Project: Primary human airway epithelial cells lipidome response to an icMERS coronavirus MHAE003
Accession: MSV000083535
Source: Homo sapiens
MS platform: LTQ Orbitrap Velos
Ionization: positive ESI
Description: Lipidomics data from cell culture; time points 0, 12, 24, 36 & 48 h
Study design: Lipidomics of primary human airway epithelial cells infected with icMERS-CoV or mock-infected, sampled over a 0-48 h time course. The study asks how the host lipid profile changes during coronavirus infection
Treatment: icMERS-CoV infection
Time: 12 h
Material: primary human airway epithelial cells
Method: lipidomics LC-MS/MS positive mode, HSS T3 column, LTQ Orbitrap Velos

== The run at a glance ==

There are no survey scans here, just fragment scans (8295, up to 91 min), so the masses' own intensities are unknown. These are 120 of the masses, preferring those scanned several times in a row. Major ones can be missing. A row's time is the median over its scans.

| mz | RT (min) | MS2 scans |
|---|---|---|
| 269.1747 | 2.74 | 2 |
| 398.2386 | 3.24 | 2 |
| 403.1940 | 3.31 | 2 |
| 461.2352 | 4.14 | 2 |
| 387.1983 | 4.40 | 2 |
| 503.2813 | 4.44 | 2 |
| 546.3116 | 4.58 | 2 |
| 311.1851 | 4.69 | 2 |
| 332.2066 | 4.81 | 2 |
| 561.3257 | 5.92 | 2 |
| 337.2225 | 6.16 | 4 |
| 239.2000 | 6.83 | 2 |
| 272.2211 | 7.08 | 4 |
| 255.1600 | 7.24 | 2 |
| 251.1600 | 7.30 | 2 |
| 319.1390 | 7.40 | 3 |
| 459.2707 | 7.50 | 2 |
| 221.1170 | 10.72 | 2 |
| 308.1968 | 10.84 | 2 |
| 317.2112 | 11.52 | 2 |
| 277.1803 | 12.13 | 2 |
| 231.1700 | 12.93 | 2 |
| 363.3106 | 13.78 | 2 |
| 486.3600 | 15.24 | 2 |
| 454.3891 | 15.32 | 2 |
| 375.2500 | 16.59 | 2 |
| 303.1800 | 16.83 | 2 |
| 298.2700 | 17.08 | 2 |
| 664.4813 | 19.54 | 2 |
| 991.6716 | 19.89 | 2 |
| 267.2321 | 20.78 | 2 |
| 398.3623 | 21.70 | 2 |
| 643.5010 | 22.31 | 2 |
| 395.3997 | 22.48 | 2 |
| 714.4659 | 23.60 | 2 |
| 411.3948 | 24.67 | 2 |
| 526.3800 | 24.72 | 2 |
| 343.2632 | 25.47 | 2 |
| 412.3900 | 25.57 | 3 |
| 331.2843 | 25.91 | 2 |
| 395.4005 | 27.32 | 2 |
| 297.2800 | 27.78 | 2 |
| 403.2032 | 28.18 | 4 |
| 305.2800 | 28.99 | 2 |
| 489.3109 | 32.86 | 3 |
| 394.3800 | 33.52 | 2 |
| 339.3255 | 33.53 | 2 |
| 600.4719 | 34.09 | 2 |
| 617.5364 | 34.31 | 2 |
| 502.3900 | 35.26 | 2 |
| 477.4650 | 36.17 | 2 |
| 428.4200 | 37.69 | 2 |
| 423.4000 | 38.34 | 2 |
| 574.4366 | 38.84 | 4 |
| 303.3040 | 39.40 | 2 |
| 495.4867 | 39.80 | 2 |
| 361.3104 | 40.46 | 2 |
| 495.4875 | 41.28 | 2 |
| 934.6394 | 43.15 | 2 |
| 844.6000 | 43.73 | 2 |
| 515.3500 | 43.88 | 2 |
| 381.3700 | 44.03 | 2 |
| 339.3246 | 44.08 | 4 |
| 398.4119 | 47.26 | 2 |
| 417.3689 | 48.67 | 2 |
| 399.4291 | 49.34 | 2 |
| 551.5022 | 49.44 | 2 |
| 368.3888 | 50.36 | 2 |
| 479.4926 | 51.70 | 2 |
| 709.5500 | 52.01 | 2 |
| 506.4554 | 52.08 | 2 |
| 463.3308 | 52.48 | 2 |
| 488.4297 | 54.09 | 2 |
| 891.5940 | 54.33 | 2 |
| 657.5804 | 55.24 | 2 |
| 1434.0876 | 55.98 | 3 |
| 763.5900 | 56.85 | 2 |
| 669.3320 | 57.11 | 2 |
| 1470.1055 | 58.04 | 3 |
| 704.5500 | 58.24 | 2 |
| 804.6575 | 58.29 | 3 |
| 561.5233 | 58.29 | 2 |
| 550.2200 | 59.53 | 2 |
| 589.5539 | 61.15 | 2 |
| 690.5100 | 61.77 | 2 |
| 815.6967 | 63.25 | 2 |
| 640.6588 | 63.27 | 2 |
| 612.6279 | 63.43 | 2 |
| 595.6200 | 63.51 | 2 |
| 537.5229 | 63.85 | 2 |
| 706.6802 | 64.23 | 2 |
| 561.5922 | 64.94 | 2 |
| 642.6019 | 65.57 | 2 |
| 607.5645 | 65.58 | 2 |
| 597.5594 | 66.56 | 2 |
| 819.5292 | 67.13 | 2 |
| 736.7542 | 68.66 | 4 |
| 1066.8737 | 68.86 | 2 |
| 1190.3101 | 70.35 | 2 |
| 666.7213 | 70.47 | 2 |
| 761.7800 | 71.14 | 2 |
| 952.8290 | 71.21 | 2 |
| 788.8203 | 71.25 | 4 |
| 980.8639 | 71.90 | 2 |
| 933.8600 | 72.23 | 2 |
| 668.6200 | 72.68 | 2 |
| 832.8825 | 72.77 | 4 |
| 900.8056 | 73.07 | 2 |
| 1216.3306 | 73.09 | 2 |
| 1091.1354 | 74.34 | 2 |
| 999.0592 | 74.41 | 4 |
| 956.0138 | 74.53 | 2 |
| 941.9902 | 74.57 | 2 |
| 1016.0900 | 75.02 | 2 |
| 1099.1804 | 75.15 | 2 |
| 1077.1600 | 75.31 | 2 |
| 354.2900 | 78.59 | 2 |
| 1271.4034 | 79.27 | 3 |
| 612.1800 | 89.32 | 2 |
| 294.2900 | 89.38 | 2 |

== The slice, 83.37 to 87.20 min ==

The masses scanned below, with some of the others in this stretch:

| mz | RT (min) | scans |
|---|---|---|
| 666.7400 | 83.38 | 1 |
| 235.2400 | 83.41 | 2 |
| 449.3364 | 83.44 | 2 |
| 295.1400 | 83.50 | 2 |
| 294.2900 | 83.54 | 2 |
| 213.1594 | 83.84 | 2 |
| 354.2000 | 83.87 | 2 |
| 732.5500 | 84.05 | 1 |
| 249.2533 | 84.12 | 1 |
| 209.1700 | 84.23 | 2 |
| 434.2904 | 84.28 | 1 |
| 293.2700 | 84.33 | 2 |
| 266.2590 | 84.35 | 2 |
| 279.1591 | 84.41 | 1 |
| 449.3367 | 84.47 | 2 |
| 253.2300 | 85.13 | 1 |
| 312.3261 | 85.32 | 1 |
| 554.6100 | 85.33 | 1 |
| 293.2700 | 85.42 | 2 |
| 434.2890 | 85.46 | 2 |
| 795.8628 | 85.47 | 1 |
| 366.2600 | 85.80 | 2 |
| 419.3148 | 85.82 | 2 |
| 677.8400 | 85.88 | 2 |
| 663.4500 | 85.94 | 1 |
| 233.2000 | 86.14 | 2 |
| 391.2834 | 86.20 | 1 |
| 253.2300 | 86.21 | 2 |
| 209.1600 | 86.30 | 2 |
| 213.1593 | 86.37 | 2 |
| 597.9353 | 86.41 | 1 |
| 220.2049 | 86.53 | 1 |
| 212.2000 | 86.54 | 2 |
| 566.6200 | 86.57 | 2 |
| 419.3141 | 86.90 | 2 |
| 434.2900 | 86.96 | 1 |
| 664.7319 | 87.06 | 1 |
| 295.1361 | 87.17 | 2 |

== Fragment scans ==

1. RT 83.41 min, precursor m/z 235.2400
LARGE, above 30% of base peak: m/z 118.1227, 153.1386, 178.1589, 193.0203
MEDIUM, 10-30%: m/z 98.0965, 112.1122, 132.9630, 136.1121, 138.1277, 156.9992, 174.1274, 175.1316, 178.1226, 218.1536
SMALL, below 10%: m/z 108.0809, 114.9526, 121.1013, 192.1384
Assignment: The ion at 118.1227 would be the monomer if this is a proton-bound dimer. By mass alone: 118.1227 C6H16NO+. No confident formula. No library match.

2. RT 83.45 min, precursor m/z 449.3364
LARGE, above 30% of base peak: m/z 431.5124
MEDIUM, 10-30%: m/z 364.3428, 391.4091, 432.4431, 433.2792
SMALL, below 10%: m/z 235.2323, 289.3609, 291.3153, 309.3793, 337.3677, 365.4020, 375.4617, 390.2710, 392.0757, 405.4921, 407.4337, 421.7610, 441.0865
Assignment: Tentative composition C26H45N2O4+. A better scan would help confirm this. Much of the strong signal is not assigned to this ion.

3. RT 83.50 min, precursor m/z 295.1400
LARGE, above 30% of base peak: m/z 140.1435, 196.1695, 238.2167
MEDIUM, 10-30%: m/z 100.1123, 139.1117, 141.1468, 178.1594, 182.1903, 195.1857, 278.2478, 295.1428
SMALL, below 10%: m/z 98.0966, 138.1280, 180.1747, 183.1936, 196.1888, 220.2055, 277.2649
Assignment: By mass alone: 140.1435 C9H18N+, 138.1280 C9H16N+, 100.1123 C6H14N+, 98.0966 C6H12N+. No confident formula. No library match.

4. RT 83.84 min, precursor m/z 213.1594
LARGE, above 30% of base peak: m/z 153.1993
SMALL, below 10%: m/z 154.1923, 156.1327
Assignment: Tentative composition C11H21N2O2+. Much of the strong signal is not assigned to this ion.

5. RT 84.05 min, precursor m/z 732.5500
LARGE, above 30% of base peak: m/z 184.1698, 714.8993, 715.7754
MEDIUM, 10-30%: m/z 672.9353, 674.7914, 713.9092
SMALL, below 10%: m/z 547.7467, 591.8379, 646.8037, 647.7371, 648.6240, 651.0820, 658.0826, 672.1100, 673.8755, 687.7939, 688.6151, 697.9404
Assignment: Tentative composition C40H79NO8P+.

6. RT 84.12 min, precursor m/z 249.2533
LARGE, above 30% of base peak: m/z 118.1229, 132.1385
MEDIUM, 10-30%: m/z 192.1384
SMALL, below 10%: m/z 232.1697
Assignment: By mass alone: 132.1385 C7H18NO+, 118.1229 C6H16NO+. No confident formula. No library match.

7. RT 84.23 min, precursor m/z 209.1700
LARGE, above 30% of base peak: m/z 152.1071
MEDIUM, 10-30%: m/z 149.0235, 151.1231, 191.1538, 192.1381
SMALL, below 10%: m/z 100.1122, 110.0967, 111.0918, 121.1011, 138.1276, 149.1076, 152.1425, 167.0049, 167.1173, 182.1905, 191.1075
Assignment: No confident formula. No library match.

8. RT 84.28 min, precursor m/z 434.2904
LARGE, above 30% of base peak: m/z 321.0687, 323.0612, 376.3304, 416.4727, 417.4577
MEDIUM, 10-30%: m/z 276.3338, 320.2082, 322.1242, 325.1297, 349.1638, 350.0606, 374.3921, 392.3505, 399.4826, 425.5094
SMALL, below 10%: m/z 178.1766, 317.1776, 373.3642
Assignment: Tentative composition C25H40NO5+. Much of the strong signal is not assigned to this ion.

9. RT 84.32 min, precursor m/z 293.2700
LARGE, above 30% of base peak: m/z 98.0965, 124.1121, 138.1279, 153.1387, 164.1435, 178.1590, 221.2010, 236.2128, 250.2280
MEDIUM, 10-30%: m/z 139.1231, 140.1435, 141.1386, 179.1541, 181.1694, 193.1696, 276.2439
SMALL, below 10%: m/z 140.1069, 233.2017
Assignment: Ion C17H33N4+, likely [M+H]+ of C17H32N4; structure open.
Peak formulas, by exact mass:
98.0965 = C6H12N+
124.1121 = C8H14N+
138.1279 = C9H16N+
139.1231 = C8H15N2+
140.1435 = C9H18N+
141.1386 = C8H17N2+
153.1387 = C9H17N2+
164.1435 = C11H18N+
178.1590 = C12H20N+
179.1541 = C11H19N2+
181.1694 = C11H21N2+
193.1696 = C12H21N2+
221.2010 = C14H25N2+ (C3H8N2 lost)
233.2017 = C15H25N2+ (C2H8N2 lost)
236.2128 = C14H26N3+ (C3H7N lost)
250.2280 = C15H28N3+ (C2H5N lost)
276.2439 = C17H30N3+ (NH3 lost)

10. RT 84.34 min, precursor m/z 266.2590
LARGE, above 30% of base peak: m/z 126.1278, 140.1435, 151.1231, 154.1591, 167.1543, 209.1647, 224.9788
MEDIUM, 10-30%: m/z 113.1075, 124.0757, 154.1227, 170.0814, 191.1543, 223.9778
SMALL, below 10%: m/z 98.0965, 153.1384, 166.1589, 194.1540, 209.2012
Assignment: By mass alone: 167.1543 C10H19N2+, 166.1589 C11H20N+, 154.1591 C10H20N+, 153.1384 C9H17N2+, 151.1231 C9H15N2+, 140.1435 C9H18N+, 126.1278 C8H16N+, 113.1075 C6H13N2+, 98.0965 C6H12N+. Candidate ion formulas, none certain: C16H32N3+ 0.11. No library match.

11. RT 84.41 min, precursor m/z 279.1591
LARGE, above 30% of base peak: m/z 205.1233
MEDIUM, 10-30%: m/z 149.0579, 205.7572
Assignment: Ion formula C16H23O4+; adduct and structure open.
Peak formulas, by exact mass:
205.1233 = C13H17O2+ (C3H6O2 lost)

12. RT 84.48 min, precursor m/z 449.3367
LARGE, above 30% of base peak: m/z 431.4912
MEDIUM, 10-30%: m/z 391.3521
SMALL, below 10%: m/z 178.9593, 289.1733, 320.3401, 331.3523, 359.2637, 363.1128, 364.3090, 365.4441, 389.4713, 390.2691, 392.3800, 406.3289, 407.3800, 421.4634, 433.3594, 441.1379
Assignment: Tentative composition C26H45N2O4+. A better scan would help confirm this.

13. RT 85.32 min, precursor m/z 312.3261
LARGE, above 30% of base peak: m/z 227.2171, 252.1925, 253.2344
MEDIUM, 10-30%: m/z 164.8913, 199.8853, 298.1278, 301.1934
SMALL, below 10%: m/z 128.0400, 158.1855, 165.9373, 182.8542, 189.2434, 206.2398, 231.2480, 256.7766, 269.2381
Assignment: Tentative composition C20H42NO+. A better scan would help confirm this. Much of the strong signal is not assigned to this ion.

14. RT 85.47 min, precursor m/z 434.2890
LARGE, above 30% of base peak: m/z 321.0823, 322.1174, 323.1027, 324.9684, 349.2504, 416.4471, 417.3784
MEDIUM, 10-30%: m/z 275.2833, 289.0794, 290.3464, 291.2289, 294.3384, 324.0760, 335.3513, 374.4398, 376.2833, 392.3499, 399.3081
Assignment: Tentative composition C25H40NO5+. Much of the strong signal is not assigned to this ion.

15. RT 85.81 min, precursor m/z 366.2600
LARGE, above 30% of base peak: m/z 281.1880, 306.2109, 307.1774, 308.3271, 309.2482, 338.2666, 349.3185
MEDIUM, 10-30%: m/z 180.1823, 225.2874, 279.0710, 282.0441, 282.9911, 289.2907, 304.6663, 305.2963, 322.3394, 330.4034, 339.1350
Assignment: Neutral losses: CO to 338.2666. No confident formula. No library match.

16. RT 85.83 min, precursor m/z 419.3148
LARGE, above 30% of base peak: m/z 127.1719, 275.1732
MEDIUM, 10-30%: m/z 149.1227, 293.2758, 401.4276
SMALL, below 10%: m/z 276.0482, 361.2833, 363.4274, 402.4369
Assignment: Tentative composition C26H43O4+. A better scan would help confirm this. Much of the strong signal is not assigned to this ion.

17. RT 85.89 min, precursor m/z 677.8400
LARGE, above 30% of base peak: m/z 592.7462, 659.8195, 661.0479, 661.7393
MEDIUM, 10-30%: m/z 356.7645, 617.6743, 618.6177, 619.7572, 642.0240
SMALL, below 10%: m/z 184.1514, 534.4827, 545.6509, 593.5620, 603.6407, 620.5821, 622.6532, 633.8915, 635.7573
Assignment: Likely inorganic or metal-containing ion.

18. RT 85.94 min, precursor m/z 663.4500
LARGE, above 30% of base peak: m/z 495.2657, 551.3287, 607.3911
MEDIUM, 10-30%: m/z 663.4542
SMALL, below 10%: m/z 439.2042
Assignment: [M+H]+ of C42H63O4P: Tris(2,4-di-tert-butylphenyl)phosphate, CC(C)(C)c1ccc(OP(=O)(Oc2ccc(C(C)(C)C)cc2C(C)(C)C)Oc2ccc(C(C)(C)C)cc2C(C)(C)C)c(C(C)(C)C)c1, or an isomer much like it. Likely class: Organic phosphoric acids and derivatives.
Possible structures for C42H63O4P [M+H]+ (probability):
Tris(2,4-di-tert-butylphenyl)phosphate, CC(C)(C)c1ccc(OP(=O)(Oc2ccc(C(C)(C)C)cc2C(C)(C)C)Oc2ccc(C(C)(C)C)cc2C(C)(C)C)c(C(C)(C)C)c1, p=0.47
none of these, p=0.53
Peak formulas, by exact mass:
495.2657 = C30H40O4P+
551.3287 = C34H48O4P+
607.3911 = C38H56O4P+ (C4H8 lost)
663.4542 = C42H64O4P+ (precursor)

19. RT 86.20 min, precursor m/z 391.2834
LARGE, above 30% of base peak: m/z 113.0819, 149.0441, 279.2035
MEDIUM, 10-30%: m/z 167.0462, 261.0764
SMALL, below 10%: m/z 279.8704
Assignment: Likely siloxane background ion.

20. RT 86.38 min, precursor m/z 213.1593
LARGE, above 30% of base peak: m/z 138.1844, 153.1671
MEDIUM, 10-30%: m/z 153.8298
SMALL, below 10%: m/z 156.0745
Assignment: Tentative composition C11H21N2O2+. Much of the strong signal is not assigned to this ion.

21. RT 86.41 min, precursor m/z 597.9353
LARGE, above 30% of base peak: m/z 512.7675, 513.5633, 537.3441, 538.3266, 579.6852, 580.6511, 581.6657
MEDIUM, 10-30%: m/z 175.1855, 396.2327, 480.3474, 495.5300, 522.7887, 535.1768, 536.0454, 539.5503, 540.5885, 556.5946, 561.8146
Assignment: Likely inorganic or metal-containing ion.

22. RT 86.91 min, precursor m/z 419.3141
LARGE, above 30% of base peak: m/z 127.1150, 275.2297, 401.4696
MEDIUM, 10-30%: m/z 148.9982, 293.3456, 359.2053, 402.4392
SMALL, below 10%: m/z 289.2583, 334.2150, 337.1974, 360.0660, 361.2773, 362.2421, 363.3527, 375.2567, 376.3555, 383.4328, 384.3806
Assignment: Tentative composition C26H43O4+. Much of the strong signal is not assigned to this ion.

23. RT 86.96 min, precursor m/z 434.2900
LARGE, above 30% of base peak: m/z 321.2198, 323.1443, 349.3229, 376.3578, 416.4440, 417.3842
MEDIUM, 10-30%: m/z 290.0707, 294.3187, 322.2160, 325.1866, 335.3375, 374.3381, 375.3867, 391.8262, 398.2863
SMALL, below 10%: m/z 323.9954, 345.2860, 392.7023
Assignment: Tentative composition C25H40NO5+. Much of the strong signal is not assigned to this ion.

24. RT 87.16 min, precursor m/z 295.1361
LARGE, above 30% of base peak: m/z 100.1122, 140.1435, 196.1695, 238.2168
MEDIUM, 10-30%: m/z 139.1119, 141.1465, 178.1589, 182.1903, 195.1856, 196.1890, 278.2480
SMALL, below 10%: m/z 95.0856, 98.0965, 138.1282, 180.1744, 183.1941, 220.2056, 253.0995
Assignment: By mass alone: 100.1122 C6H14N+, 98.0965 C6H12N+. No confident formula. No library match.

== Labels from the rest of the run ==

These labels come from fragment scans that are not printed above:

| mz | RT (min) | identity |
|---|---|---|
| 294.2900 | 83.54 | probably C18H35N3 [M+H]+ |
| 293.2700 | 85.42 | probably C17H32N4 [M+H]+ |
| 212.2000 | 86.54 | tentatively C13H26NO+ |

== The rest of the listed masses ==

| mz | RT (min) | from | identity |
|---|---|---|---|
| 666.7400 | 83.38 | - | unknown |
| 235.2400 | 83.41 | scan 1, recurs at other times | unknown (perhaps background, or a peak's tail) |
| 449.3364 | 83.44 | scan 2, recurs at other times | tentatively C26H45N2O4+ (the spectrum may be mixed) (perhaps background, or a peak's tail) |
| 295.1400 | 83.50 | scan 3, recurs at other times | unknown (perhaps background, or a peak's tail) |
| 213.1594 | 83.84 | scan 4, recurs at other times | tentatively C11H21N2O2+ (the spectrum may be mixed) (perhaps background, or a peak's tail) |
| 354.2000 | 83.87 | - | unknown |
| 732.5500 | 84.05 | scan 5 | tentatively C40H79NO8P+ |
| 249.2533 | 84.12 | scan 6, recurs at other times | unknown (perhaps background, or a peak's tail) |
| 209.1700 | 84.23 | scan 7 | unknown |
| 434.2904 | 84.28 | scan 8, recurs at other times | tentatively C25H40NO5+ (the spectrum may be mixed) (perhaps background, or a peak's tail) |
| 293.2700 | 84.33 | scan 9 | probably C17H32N4 [M+H]+ |
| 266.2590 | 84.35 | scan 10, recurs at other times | unknown (perhaps background, or a peak's tail) |
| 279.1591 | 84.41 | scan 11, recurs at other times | C16H23O4+ (perhaps background, or a peak's tail) |
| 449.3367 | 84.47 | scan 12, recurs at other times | tentatively C26H45N2O4+ (perhaps background, or a peak's tail) |
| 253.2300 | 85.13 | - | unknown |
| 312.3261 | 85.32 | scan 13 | tentatively C20H42NO+ (the spectrum may be mixed) |
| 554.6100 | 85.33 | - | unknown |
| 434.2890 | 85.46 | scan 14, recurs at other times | tentatively C25H40NO5+ (the spectrum may be mixed) (perhaps background, or a peak's tail) |
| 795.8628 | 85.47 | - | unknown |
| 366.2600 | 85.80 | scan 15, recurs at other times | unknown (perhaps background, or a peak's tail) |
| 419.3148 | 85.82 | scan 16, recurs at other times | tentatively C26H43O4+ (the spectrum may be mixed) (perhaps background, or a peak's tail) |
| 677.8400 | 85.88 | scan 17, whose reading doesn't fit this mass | unknown |
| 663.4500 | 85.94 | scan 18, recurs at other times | Tris(2,4-di-tert-butylphenyl)phosphate or an isomer, C42H63O4P [M+H]+, usually a lab contaminant (perhaps background, or a peak's tail) |
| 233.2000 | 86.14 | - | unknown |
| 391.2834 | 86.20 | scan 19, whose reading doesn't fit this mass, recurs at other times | unknown (perhaps background, or a peak's tail) |
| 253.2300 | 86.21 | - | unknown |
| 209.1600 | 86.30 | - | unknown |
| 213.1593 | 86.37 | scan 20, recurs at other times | tentatively C11H21N2O2+ (the spectrum may be mixed) (perhaps background, or a peak's tail) |
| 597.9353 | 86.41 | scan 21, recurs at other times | probably an inorganic or metal-containing ion (perhaps background, or a peak's tail) |
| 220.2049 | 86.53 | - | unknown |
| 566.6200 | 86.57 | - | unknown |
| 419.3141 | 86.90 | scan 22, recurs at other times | tentatively C26H43O4+ (the spectrum may be mixed) (perhaps background, or a peak's tail) |
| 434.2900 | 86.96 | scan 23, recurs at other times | tentatively C25H40NO5+ (the spectrum may be mixed) (perhaps background, or a peak's tail) |
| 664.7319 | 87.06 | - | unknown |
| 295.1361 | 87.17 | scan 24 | unknown |